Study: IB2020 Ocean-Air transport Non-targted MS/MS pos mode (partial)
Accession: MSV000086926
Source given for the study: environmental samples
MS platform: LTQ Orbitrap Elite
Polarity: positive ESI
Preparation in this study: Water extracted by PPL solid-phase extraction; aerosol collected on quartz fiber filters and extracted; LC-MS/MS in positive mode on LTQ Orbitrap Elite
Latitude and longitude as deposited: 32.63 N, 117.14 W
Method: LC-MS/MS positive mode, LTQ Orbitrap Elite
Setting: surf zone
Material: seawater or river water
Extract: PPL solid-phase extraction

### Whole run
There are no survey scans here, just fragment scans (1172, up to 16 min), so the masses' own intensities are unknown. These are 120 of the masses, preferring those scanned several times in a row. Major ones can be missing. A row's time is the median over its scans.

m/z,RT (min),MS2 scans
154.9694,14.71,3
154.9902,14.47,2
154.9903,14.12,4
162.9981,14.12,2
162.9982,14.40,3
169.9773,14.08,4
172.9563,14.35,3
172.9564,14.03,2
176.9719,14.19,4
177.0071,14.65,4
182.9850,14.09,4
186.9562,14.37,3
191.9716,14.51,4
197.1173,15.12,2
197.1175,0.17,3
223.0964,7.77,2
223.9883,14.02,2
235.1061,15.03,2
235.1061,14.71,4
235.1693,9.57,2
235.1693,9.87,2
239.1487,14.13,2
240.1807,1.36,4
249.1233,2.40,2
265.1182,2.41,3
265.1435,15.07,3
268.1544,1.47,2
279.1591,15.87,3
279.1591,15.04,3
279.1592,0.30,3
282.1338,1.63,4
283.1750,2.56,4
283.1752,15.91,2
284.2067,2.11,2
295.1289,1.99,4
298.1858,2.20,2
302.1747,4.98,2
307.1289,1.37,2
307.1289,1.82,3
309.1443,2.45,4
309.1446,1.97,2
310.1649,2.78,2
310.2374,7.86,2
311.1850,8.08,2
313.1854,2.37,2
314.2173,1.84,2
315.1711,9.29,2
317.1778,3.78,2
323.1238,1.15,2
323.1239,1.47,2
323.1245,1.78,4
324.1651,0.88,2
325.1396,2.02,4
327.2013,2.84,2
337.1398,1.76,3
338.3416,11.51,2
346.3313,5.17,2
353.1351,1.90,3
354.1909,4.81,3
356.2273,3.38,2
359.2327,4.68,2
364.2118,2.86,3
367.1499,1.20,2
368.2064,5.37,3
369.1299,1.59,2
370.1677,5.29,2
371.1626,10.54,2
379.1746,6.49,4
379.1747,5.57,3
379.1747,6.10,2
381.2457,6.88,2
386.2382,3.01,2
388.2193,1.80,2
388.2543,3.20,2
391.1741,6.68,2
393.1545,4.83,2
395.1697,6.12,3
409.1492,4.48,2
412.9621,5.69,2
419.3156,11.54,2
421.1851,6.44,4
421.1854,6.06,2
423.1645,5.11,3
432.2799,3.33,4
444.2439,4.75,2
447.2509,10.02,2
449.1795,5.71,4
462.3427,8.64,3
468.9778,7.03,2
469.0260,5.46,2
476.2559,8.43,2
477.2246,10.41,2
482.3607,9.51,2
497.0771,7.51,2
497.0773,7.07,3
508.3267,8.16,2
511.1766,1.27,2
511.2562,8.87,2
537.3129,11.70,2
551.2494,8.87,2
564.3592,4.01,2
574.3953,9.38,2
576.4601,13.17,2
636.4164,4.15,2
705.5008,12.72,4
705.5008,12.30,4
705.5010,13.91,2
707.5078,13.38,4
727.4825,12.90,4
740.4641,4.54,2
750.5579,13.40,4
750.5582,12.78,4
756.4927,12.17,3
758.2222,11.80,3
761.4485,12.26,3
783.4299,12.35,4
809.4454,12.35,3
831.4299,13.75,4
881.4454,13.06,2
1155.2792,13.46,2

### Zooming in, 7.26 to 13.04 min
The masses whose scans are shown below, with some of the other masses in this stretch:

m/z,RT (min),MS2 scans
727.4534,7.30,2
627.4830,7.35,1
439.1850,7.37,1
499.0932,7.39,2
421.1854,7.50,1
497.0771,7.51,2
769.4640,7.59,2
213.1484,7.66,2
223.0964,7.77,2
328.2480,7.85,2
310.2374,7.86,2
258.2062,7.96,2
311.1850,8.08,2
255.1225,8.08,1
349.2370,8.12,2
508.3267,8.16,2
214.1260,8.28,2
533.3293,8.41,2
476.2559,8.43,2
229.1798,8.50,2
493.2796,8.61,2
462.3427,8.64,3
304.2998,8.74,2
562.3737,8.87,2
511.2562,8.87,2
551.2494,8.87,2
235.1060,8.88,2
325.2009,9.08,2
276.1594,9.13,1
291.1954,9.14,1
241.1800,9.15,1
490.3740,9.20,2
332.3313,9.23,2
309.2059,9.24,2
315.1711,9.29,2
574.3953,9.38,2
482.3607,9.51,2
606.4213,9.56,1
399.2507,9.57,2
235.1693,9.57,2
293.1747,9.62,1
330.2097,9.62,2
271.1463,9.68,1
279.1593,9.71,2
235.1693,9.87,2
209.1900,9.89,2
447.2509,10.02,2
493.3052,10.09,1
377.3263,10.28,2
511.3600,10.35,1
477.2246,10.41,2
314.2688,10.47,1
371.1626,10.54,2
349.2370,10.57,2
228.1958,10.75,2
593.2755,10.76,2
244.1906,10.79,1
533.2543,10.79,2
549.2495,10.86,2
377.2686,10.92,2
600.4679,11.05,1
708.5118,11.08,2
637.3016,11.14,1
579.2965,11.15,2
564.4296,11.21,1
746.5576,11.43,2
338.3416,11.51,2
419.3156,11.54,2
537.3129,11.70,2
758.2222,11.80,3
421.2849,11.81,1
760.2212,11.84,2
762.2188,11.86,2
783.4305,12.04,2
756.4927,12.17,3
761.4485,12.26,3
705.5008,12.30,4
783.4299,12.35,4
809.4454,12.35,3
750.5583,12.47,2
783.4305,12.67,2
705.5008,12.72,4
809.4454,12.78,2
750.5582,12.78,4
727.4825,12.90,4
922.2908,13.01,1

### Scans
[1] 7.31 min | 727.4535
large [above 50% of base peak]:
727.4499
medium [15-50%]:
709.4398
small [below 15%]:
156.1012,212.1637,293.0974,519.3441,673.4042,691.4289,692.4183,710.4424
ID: Likely formula C41H62N2O9 ([M+H]+, ion C41H63N2O9+). Confidence 0.76.
Annotated peaks: m/z 727.4499 C41H63N2O9+ (precursor); m/z 709.4398 C41H61N2O8+; m/z 691.4289 C41H59N2O7+; m/z 673.4042 C37H57N2O9+; m/z 519.3441 C34H47O4+; m/z 212.1637 C12H22NO2+; m/z 156.1012 C8H14NO2+

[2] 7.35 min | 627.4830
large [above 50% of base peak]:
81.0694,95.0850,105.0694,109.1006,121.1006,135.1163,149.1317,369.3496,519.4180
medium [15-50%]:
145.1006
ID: Likely formula C36H66O8 ([M+H]+, ion C36H67O8+). Confidence 0.83.
Annotated peaks: m/z 149.1317 C11H17+; m/z 145.1006 C11H13+; m/z 135.1163 C10H15+; m/z 121.1006 C9H13+; m/z 109.1006 C8H13+; m/z 105.0694 C8H9+; m/z 95.0850 C7H11+; m/z 81.0694 C6H9+

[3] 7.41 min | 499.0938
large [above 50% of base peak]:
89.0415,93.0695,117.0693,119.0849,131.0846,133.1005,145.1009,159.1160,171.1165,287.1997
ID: Fragments with one fitting formula: 171.1165 C13H15+, 159.1160 C12H15+, 145.1009 C11H13+, 133.1005 C10H13+, 131.0846 C10H11+, 119.0849 C9H11+, 117.0693 C9H9+, 93.0695 C7H9+. Ranked ion formulas (unconfirmed): C18H27O12S2+ 0.16. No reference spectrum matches.

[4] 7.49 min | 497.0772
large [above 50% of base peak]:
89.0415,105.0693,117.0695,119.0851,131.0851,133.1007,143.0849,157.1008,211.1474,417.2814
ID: Fragments with one fitting formula: 157.1008 C12H13+, 143.0849 C11H11+, 133.1007 C10H13+, 131.0851 C10H11+, 119.0851 C9H11+, 117.0695 C9H9+, 105.0693 C8H9+. No formula scored well. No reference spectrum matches.

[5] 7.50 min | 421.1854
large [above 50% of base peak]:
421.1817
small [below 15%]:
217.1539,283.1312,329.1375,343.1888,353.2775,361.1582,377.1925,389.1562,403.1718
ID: Likely formula C22H28O8 ([M+H]+, ion C22H29O8+). Confidence 0.82.
Annotated peaks: m/z 421.1817 C22H29O8+ (precursor); m/z 343.1888 C21H27O4+; m/z 329.1375 C19H21O5+; m/z 283.1312 C18H19O3+

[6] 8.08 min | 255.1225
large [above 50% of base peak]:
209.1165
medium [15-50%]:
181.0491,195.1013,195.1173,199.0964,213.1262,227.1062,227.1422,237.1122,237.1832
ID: Likely formula C13H18O5 ([M+H]+, ion C13H19O5+).

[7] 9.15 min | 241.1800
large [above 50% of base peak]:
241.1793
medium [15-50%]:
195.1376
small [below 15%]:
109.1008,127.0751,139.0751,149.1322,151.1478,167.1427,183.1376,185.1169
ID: Likely formula C14H24O3 ([M+H]+, ion C14H25O3+). Confidence 0.84.
Annotated peaks: m/z 241.1793 C14H25O3+ (precursor); m/z 195.1376 C12H19O2+; m/z 185.1169 C10H17O3+; m/z 183.1376 C11H19O2+; m/z 167.1427 C11H19O+; m/z 151.1478 C11H19+; m/z 149.1322 C11H17+; m/z 139.0751 C8H11O2+; m/z 127.0751 C7H11O2+; m/z 109.1008 C8H13+

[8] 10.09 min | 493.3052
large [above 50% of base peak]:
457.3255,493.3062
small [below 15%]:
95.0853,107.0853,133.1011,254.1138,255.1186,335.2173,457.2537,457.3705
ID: Losses from the precursor: HCl to 457.3255. Fragments with one fitting formula: 133.1011 C10H13+. No formula scored well. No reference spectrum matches.

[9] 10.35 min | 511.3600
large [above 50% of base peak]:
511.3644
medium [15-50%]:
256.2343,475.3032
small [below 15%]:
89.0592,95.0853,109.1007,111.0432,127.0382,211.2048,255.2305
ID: Fragments with one fitting formula: 127.0382 C6H7O3+, 111.0432 C6H7O2+, 109.1007 C8H13+, 95.0853 C7H11+, 89.0592 C4H9O2+. Often a marker: 89.0592 (polyethylene glycol unit); isomers are possible. No formula scored well. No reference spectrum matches.

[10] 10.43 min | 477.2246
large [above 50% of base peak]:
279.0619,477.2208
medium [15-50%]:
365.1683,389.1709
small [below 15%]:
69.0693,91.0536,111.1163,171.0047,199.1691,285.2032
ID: Tentatively CC(C)C(=O)OCC(C)(C)C(OC(=O)c1ccccc1C(=O)OCc1ccccc1)C(C)C or a related isomer (C27H34O6, [M+Na]+). Confidence 0.52. Likely class: Benzene and substituted derivatives.
Annotated peaks: m/z 477.2208 C27H34NaO6+ (precursor); m/z 389.1709 C23H26NaO4+; m/z 279.0619 C15H12NaO4+; m/z 111.1163 C8H15+; m/z 69.0693 C5H9+

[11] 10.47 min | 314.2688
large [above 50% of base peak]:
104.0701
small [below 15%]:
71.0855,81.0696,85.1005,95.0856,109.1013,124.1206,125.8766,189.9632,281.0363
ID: Ranked ion formulas (unconfirmed): C18H36NO3+ 0.87. The first would be C18H35NO3 as [M+H]+. Assuming C18H36NO3+: fragments: 109.1013 C8H13+, 104.0701 C4H10NO2+, 95.0856 C7H11+, 81.0696 C6H9+, 71.0855 C5H11+. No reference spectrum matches.

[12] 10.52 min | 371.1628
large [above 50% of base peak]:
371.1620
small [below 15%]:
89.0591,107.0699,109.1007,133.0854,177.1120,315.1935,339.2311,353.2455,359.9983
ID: Fragments with one fitting formula: 133.0854 C6H13O3+, 109.1007 C8H13+, 107.0699 C4H11O3+, 89.0591 C4H9O2+. Often a marker: 133.0854 (polyethylene glycol unit), 89.0591 (polyethylene glycol unit); isomers are possible. No formula scored well. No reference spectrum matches.

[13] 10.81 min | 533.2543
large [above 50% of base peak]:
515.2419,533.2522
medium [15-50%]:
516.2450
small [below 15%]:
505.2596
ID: Tentative composition C33H33N4O3+. Confidence 0.60.
Annotated peaks: m/z 533.2522 C33H33N4O3+ (precursor); m/z 515.2419 C33H31N4O2+; m/z 505.2596 C32H33N4O2+

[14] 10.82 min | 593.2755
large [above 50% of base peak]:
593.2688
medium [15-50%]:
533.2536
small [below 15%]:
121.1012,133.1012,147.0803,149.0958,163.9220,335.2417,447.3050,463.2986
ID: Losses from the precursor: C2H4O2 to 533.2536. Fragments with one fitting formula: 149.0958 C10H13O+, 133.1012 C10H13+, 121.1012 C9H13+. No formula scored well. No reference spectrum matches.

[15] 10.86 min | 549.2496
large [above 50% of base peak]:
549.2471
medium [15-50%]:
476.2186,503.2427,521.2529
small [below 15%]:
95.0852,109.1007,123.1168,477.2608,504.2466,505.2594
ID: Tentative composition C33H33N4O4+. Confidence 0.68.
Ranked candidates for C33H32N4O4 [M+H]+: C=CC1=C(C)c2cc3[nH]c(c4c5[nH]c(cc6nc(cc1n2)C(C)=C6CC)c(C)c5C(=O)OC4=O)C(CCC=O)C3C (in silico) 8%; C=Cc1c(C)c2cc3[nH]c(cc4nc(cc5nc(cc1[nH]2)C(C)=C5CCC(=O)O)C(CC(=O)O)=C4C)c(C)c3C=C 6%; none of these 86%
Annotated peaks: m/z 549.2471 C33H33N4O4+ (precursor); m/z 521.2529 C32H33N4O3+; m/z 505.2594 C32H33N4O2+; m/z 503.2427 C32H31N4O2+; m/z 123.1168 C9H15+; m/z 109.1007 C8H13+; m/z 95.0852 C7H11+

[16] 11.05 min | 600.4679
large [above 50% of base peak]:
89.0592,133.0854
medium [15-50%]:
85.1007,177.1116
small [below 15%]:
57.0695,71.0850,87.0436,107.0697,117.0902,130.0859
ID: Ion formula C30H66NO10+; adduct and structure open. Confidence 1.00.
Annotated peaks: m/z 177.1116 C8H17O4+; m/z 133.0854 C6H13O3+; m/z 117.0902 C6H13O2+; m/z 107.0697 C4H11O3+; m/z 89.0592 C4H9O2+; m/z 87.0436 C4H7O2+; m/z 85.1007 C6H13+; m/z 71.0850 C5H11+; m/z 57.0695 C4H9+

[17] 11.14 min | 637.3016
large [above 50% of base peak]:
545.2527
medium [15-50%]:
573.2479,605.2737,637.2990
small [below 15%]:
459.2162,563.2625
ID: Likely formula C37H40N4O6 ([M+H]+, ion C37H41N4O6+). Confidence 0.98.
Ranked candidates for C37H40N4O6 [M+H]+: C=Cc1c(C)c2cc3nc(c(CC(=O)OC)c4nc(cc5[nH]c(cc1[nH]2)c(C)c5CC)C(C)=C4C(=O)OC)C(=CCC(=O)OC)C3C 26%; C=Cc1c(C)c2cc3nc(c(CCC(=O)OC)c4nc(cc5[nH]c(cc1[nH]2)c(C)c5CC)C(C)=C4C(=O)OC)C(CCC(=O)O)=C3C 3%; none of these 71%
Annotated peaks: m/z 637.2990 C37H41N4O6+ (precursor); m/z 605.2737 C36H37N4O5+; m/z 573.2479 C35H33N4O4+; m/z 563.2625 C34H35N4O4+; m/z 545.2527 C34H33N4O3+

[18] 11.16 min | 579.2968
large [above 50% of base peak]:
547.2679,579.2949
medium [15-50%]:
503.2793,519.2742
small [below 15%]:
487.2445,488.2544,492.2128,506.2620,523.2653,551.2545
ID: Tentative composition C35H39N4O4+. Confidence 0.70.
Ranked candidates for C35H38N4O4 [M+H]+: C=Cc1c2[nH]c(c1C)C=C1NC(=C3c4[nH]c(c(C)c4C(=O)C3C(=O)OC)C=c3[nH]c(c(C)c3CC)=C2)C(CCC=O)C1C 18%; C=Cc1c2[nH]c(c1C)C=C1NC(=C3c4[nH]c(c(C)c4C(=O)C3C(=O)OC)C=c3[nH]c(c(C=O)c3CC)=C2)C(CCC)C1C 13%; C=Cc1c(C)c2cc3nc(cc4nc(cc5[nH]c(cc1[nH]2)c(C)c5CC)C(C)=C4CCC(=O)OC)C(CCC(=O)O)=C3C 5%; CCc1c(C)c2cc3[nH]c(cc4nc(c5c6nc(cc1[nH]2)C(C)=C6CC5)C(CCC(=O)OC)C4C)c(C)c3C=CC(=O)O 3%; none of these 61%
Annotated peaks: m/z 579.2949 C35H39N4O4+ (precursor); m/z 547.2679 C34H35N4O3+; m/z 519.2742 C33H35N4O2+; m/z 503.2793 C33H35N4O+; m/z 488.2544 C32H32N4O+•

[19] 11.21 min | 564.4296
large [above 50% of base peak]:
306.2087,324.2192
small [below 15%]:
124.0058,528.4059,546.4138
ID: Likely formula C30H61NO6S ([M+H]+, ion C30H62NO6S+). Confidence 0.99. Likely class: Fatty Acyls.
Ranked candidates for C30H61NO6S [M+H]+: CCCCCCCCCCCCCC(O)C(=O)NC(CS(=O)(=O)O)C(O)CCCCCCCCCCCC 13%; none of these 87%
Annotated peaks: m/z 528.4059 C30H58NO4S+; m/z 324.2192 C15H34NO4S+; m/z 306.2087 C15H32NO3S+; m/z 124.0058 C2H6NO3S+

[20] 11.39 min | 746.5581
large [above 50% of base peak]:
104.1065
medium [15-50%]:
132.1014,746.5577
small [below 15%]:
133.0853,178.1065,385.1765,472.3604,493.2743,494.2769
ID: Likely formula C44H75NO8 ([M+H]+, ion C44H76NO8+). Confidence 0.99.
Annotated peaks: m/z 746.5577 C44H76NO8+ (precursor); m/z 472.3604 C26H50NO6+; m/z 178.1065 C7H16NO4+; m/z 132.1014 C6H14NO2+; m/z 104.1065 C5H14NO+

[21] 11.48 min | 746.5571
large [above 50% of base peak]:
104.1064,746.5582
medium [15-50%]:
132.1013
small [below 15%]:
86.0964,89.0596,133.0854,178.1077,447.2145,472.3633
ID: Fragments with one fitting formula: 133.0854 C6H13O3+, 132.1013 C6H14NO2+, 104.1064 C5H14NO+, 89.0596 C4H9O2+. Often a marker: 104.1064 (choline); isomers are possible. No formula scored well. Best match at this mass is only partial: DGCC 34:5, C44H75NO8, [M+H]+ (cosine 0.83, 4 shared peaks).

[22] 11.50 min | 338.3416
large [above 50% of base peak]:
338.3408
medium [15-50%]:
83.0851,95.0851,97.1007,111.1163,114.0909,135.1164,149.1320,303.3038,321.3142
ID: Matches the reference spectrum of FA 22:1 amide: C22H43NO, ion [M+H]+.
Annotated peaks: m/z 338.3408 C22H44NO+ (precursor); m/z 321.3142 C22H41O+; m/z 303.3038 C22H39+; m/z 149.1320 C11H17+; m/z 135.1164 C10H15+; m/z 114.0909 C6H12NO+; m/z 111.1163 C8H15+; m/z 97.1007 C7H13+; m/z 95.0851 C7H11+; m/z 83.0851 C6H11+

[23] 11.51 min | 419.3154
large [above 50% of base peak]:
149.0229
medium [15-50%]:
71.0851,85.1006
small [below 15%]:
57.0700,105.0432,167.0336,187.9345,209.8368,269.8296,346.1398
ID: Likely formula C26H42O4 ([M+H]+, ion C26H43O4+). This scan alone may not settle the call. Confidence 0.93.
Annotated peaks: m/z 167.0336 C8H7O4+; m/z 149.0229 C8H5O3+; m/z 85.1006 C6H13+; m/z 71.0851 C5H11+; m/z 57.0700 C4H9+

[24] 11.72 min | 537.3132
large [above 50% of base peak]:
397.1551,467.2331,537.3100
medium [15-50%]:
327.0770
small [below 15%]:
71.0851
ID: Likely formula C33H45O4P ([M+H]+, ion C33H46O4P+). Confidence 0.78.
Ranked candidates for C33H45O4P [M+H]+: tris[4-(2-methylbutan-2-yl)phenyl] phosphate, CCC(C)(C)c1ccc(OP(=O)(Oc2ccc(C(C)(C)CC)cc2)Oc2ccc(C(C)(C)CC)cc2)cc1 49%; tris[2-(2-methylbutan-2-yl)phenyl] phosphate, CCC(C)(C)c1ccccc1OP(=O)(Oc1ccccc1C(C)(C)CC)Oc1ccccc1C(C)(C)CC 5%; none of these 46%
Annotated peaks: m/z 537.3100 C33H46O4P+ (precursor); m/z 467.2331 C28H36O4P+; m/z 397.1551 C23H26O4P+; m/z 327.0770 C18H16O4P+; m/z 71.0851 C5H11+

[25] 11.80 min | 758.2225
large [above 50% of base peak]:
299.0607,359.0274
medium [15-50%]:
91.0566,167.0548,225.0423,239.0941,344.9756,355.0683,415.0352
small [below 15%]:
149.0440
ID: Likely siloxane background ion. Confidence 0.95.

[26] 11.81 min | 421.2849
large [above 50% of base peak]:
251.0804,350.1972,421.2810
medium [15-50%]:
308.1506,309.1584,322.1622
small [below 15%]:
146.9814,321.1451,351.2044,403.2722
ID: Likely formula C27H36N2O2 ([M+H]+, ion C27H37N2O2+). Confidence 0.98.
Ranked candidates for C27H36N2O2 [M+H]+: CCCCCCCCNc1ccc(NCCCCC)c2c1C(=O)c1ccccc1C2=O (in silico) 14%; 1-(2-ethylhexylamino)-4-(pentylamino)anthracene-9,10-dione, CCCCCNc1ccc(NCC(CC)CCCC)c2c1C(=O)c1ccccc1C2=O 6%; CCCCC(CC)CNc1ccc(NCCC(C)C)c2c1C(=O)c1ccccc1C2=O 4%; none of these 76%
Annotated peaks: m/z 421.2810 C27H37N2O2+ (precursor); m/z 351.2044 C22H27N2O2+; m/z 350.1972 C22H26N2O2+•; m/z 309.1584 C19H21N2O2+; m/z 308.1506 C19H20N2O2+•; m/z 251.0804 C15H11N2O2+

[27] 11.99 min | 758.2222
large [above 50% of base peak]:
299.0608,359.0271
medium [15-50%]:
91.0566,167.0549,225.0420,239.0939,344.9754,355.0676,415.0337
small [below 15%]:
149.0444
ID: Likely siloxane background ion. Confidence 0.95.

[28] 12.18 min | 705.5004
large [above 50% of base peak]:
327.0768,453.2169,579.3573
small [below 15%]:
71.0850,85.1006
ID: Tentative composition C45H70O4P+. Confidence 0.67. Likely class: Organic phosphoric acids and derivatives.
Ranked candidates for C45H69O4P [M+H]+: tris(2-nonylphenyl) phosphate, CCCCCCCCCc1ccccc1OP(=O)(Oc1ccccc1CCCCCCCCC)Oc1ccccc1CCCCCCCCC 9%; tris[2-(7-methyloctyl)phenyl] phosphate, CC(C)CCCCCCc1ccccc1OP(=O)(Oc1ccccc1CCCCCCC(C)C)Oc1ccccc1CCCCCCC(C)C 7%; tris(4-nonylphenyl) phosphate, CCCCCCCCCc1ccc(OP(=O)(Oc2ccc(CCCCCCCCC)cc2)Oc2ccc(CCCCCCCCC)cc2)cc1 7%; CCCCCCC(C)(C)c1ccc(OP(=O)(Oc2ccc(C(C)(C)CCCCCC)cc2)Oc2ccc(C(C)(C)CCCCCC)cc2)cc1 (in silico) 4%; none of these 73%
Annotated peaks: m/z 579.3573 C36H52O4P+; m/z 453.2169 C27H34O4P+; m/z 327.0768 C18H16O4P+; m/z 85.1006 C6H13+; m/z 71.0850 C5H11+

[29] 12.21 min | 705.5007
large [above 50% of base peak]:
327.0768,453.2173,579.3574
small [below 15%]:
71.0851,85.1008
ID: Tentative composition C45H70O4P+. Confidence 0.67. Likely class: Organic phosphoric acids and derivatives.
Ranked candidates for C45H69O4P [M+H]+: tris(2-nonylphenyl) phosphate, CCCCCCCCCc1ccccc1OP(=O)(Oc1ccccc1CCCCCCCCC)Oc1ccccc1CCCCCCCCC 9%; tris[2-(7-methyloctyl)phenyl] phosphate, CC(C)CCCCCCc1ccccc1OP(=O)(Oc1ccccc1CCCCCCC(C)C)Oc1ccccc1CCCCCCC(C)C 7%; tris(4-nonylphenyl) phosphate, CCCCCCCCCc1ccc(OP(=O)(Oc2ccc(CCCCCCCCC)cc2)Oc2ccc(CCCCCCCCC)cc2)cc1 7%; CCCCCCC(C)(C)c1ccc(OP(=O)(Oc2ccc(C(C)(C)CCCCCC)cc2)Oc2ccc(C(C)(C)CCCCCC)cc2)cc1 (in silico) 4%; none of these 73%
Annotated peaks: m/z 579.3574 C36H52O4P+; m/z 453.2173 C27H34O4P+; m/z 327.0768 C18H16O4P+; m/z 85.1008 C6H13+; m/z 71.0851 C5H11+

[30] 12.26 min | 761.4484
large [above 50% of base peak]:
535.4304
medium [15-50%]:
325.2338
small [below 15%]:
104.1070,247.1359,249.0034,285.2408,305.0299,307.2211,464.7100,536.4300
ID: Tentatively the lipid SQDG 28:0 (C37H70O12S, [M+Na]+). Confidence 0.66.
Annotated peaks: m/z 325.2338 C17H34NaO4+; m/z 305.0299 C9H14NaO8S+; m/z 285.2408 C17H33O3+; m/z 249.0034 C6H10NaO7S+; m/z 247.1359 C12H23O3S+

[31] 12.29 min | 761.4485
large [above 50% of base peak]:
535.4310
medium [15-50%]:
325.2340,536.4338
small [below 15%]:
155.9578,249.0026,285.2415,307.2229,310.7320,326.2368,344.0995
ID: Tentatively the lipid SQDG 28:0 (C37H70O12S, [M+Na]+). Confidence 0.67.
Annotated peaks: m/z 535.4310 C31H60NaO5+; m/z 325.2340 C17H34NaO4+; m/z 307.2229 C17H32NaO3+; m/z 285.2415 C17H33O3+

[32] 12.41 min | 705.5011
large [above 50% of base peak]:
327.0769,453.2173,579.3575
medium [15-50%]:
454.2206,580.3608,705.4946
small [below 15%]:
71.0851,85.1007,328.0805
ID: Likely formula C45H69O4P ([M+H]+, ion C45H70O4P+). Confidence 0.72. Likely class: Organic phosphoric acids and derivatives.
Ranked candidates for C45H69O4P [M+H]+: tris(4-nonylphenyl) phosphate, CCCCCCCCCc1ccc(OP(=O)(Oc2ccc(CCCCCCCCC)cc2)Oc2ccc(CCCCCCCCC)cc2)cc1 9%; tris(2-nonylphenyl) phosphate, CCCCCCCCCc1ccccc1OP(=O)(Oc1ccccc1CCCCCCCCC)Oc1ccccc1CCCCCCCCC 8%; tris[2-(7-methyloctyl)phenyl] phosphate, CC(C)CCCCCCc1ccccc1OP(=O)(Oc1ccccc1CCCCCCC(C)C)Oc1ccccc1CCCCCCC(C)C 4%; none of these 79%
Annotated peaks: m/z 705.4946 C45H70O4P+ (precursor); m/z 579.3575 C36H52O4P+; m/z 453.2173 C27H34O4P+; m/z 327.0769 C18H16O4P+; m/z 85.1007 C6H13+; m/z 71.0851 C5H11+

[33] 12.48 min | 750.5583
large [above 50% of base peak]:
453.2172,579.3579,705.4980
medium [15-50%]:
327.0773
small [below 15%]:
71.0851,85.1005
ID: Losses from the precursor: C2H7N to 705.4980. Fragments with one fitting formula: 71.0851 C5H11+. Ranked ion formulas (unconfirmed): C47H77NO4P+ 0.26. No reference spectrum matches.

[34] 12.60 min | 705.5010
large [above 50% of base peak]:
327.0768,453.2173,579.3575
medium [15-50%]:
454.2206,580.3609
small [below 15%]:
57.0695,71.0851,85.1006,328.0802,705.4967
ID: Likely formula C45H69O4P ([M+H]+, ion C45H70O4P+). Confidence 0.72. Likely class: Organic phosphoric acids and derivatives.
Ranked candidates for C45H69O4P [M+H]+: tris(4-nonylphenyl) phosphate, CCCCCCCCCc1ccc(OP(=O)(Oc2ccc(CCCCCCCCC)cc2)Oc2ccc(CCCCCCCCC)cc2)cc1 9%; tris(2-nonylphenyl) phosphate, CCCCCCCCCc1ccccc1OP(=O)(Oc1ccccc1CCCCCCCCC)Oc1ccccc1CCCCCCCCC 8%; tris[2-(7-methyloctyl)phenyl] phosphate, CC(C)CCCCCCc1ccccc1OP(=O)(Oc1ccccc1CCCCCCC(C)C)Oc1ccccc1CCCCCCC(C)C 4%; none of these 79%
Annotated peaks: m/z 705.4967 C45H70O4P+ (precursor); m/z 579.3575 C36H52O4P+; m/z 453.2173 C27H34O4P+; m/z 327.0768 C18H16O4P+; m/z 85.1006 C6H13+; m/z 71.0851 C5H11+

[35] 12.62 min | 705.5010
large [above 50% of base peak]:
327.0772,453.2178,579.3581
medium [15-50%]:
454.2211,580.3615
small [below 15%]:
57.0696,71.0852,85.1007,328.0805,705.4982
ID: Likely formula C45H69O4P ([M+H]+, ion C45H70O4P+). Confidence 0.72.
Ranked candidates for C45H69O4P [M+H]+: tris(4-nonylphenyl) phosphate, CCCCCCCCCc1ccc(OP(=O)(Oc2ccc(CCCCCCCCC)cc2)Oc2ccc(CCCCCCCCC)cc2)cc1 9%; tris(2-nonylphenyl) phosphate, CCCCCCCCCc1ccccc1OP(=O)(Oc1ccccc1CCCCCCCCC)Oc1ccccc1CCCCCCCCC 8%; tris[2-(7-methyloctyl)phenyl] phosphate, CC(C)CCCCCCc1ccccc1OP(=O)(Oc1ccccc1CCCCCCC(C)C)Oc1ccccc1CCCCCCC(C)C 4%; none of these 79%
Annotated peaks: m/z 705.4982 C45H70O4P+ (precursor); m/z 579.3581 C36H52O4P+; m/z 453.2178 C27H34O4P+; m/z 327.0772 C18H16O4P+; m/z 85.1007 C6H13+; m/z 71.0852 C5H11+

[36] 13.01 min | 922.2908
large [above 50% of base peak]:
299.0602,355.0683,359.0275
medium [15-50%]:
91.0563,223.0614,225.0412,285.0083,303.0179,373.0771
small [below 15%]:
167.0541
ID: Likely siloxane background ion. Confidence 0.95.

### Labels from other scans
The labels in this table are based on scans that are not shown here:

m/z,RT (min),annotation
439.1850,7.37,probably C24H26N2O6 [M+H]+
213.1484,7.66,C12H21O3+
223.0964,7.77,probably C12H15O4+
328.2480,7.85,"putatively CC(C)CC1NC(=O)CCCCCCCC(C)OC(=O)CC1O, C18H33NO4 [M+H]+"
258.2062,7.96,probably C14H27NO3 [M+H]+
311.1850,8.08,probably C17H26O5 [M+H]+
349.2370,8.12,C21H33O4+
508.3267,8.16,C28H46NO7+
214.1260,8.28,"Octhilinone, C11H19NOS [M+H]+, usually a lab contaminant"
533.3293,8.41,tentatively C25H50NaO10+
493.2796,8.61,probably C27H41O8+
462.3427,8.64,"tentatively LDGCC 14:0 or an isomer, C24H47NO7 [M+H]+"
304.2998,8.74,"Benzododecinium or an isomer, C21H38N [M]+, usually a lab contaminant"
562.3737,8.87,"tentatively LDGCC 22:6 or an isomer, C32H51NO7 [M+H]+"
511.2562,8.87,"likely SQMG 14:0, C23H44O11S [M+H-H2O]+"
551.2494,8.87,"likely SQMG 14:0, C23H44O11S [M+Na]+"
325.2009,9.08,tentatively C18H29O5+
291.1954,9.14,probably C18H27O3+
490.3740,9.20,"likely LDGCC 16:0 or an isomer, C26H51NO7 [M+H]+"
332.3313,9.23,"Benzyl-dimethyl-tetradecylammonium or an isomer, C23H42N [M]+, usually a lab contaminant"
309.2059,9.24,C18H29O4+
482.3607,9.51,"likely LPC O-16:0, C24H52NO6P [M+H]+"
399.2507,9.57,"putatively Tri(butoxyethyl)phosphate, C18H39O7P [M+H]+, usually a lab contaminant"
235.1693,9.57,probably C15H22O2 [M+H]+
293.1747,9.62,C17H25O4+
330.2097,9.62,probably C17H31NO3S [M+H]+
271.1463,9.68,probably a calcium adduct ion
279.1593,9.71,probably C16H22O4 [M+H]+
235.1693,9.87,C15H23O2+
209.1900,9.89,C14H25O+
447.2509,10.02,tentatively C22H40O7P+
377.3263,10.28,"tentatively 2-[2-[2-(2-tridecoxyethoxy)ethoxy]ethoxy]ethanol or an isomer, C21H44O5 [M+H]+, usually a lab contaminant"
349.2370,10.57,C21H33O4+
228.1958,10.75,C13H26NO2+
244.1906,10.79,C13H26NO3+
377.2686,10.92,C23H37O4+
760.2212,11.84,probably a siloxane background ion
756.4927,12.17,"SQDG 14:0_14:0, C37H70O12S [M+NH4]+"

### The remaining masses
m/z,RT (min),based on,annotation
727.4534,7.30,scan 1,probably C41H62N2O9 [M+H]+
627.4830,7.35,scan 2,probably C36H66O8 [M+H]+
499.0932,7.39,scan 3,unassigned
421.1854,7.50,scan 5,probably C22H28O8 [M+H]+
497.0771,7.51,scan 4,unassigned
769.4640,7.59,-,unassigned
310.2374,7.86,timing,probably [M+H-H2O]+ of the molecule that gives 328.2480 (putatively CC(C)CC1NC(=O)CCCCCCCC(C)OC(=O)CC1O)
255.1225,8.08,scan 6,probably C13H18O5 [M+H]+
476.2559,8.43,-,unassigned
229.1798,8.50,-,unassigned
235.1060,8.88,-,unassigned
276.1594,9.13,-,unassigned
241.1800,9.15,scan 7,probably C14H24O3 [M+H]+
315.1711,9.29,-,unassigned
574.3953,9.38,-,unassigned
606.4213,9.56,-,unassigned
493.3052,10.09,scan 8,unassigned
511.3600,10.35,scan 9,unassigned
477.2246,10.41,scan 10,"tentatively CC(C)C(=O)OCC(C)(C)C(OC(=O)c1ccccc1C(=O)OCc1ccccc1)C(C)C or an isomer, C27H34O6 [M+Na]+, usually a lab contaminant"
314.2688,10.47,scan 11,unassigned
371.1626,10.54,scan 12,unassigned
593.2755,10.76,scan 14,unassigned
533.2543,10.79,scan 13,tentatively C33H33N4O3+
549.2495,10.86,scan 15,tentatively C33H33N4O4+
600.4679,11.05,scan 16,C30H66NO10+
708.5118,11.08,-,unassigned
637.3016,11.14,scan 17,probably C37H40N4O6 [M+H]+
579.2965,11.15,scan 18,tentatively C35H39N4O4+
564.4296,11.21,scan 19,probably C30H61NO6S [M+H]+
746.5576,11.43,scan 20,probably C44H75NO8 [M+H]+
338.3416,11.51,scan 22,"putatively FA 22:1 amide, C22H43NO [M+H]+, usually a lab contaminant"
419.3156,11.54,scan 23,probably C26H42O4 [M+H]+
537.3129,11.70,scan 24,probably C33H45O4P [M+H]+
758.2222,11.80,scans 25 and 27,probably a siloxane background ion
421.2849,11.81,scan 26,probably C27H36N2O2 [M+H]+
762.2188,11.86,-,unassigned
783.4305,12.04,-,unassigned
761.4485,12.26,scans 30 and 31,"tentatively SQDG 28:0, C37H70O12S [M+Na]+"
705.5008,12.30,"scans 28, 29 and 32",probably C45H69O4P [M+H]+
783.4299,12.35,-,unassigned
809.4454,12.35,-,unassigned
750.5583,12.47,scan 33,unassigned
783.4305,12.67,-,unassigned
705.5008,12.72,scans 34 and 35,probably C45H69O4P [M+H]+
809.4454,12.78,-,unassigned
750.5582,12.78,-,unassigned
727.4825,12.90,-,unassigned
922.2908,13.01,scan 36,probably a siloxane background ion

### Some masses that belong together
- At 7.85 min, 2 masses probably come from one molecule, putatively CC(C)CC1NC(=O)CCCCCCCC(C)OC(=O)CC1O (C18H33NO4): 328.2480 [M+H]+ and 310.2374 [M+H-H2O]+.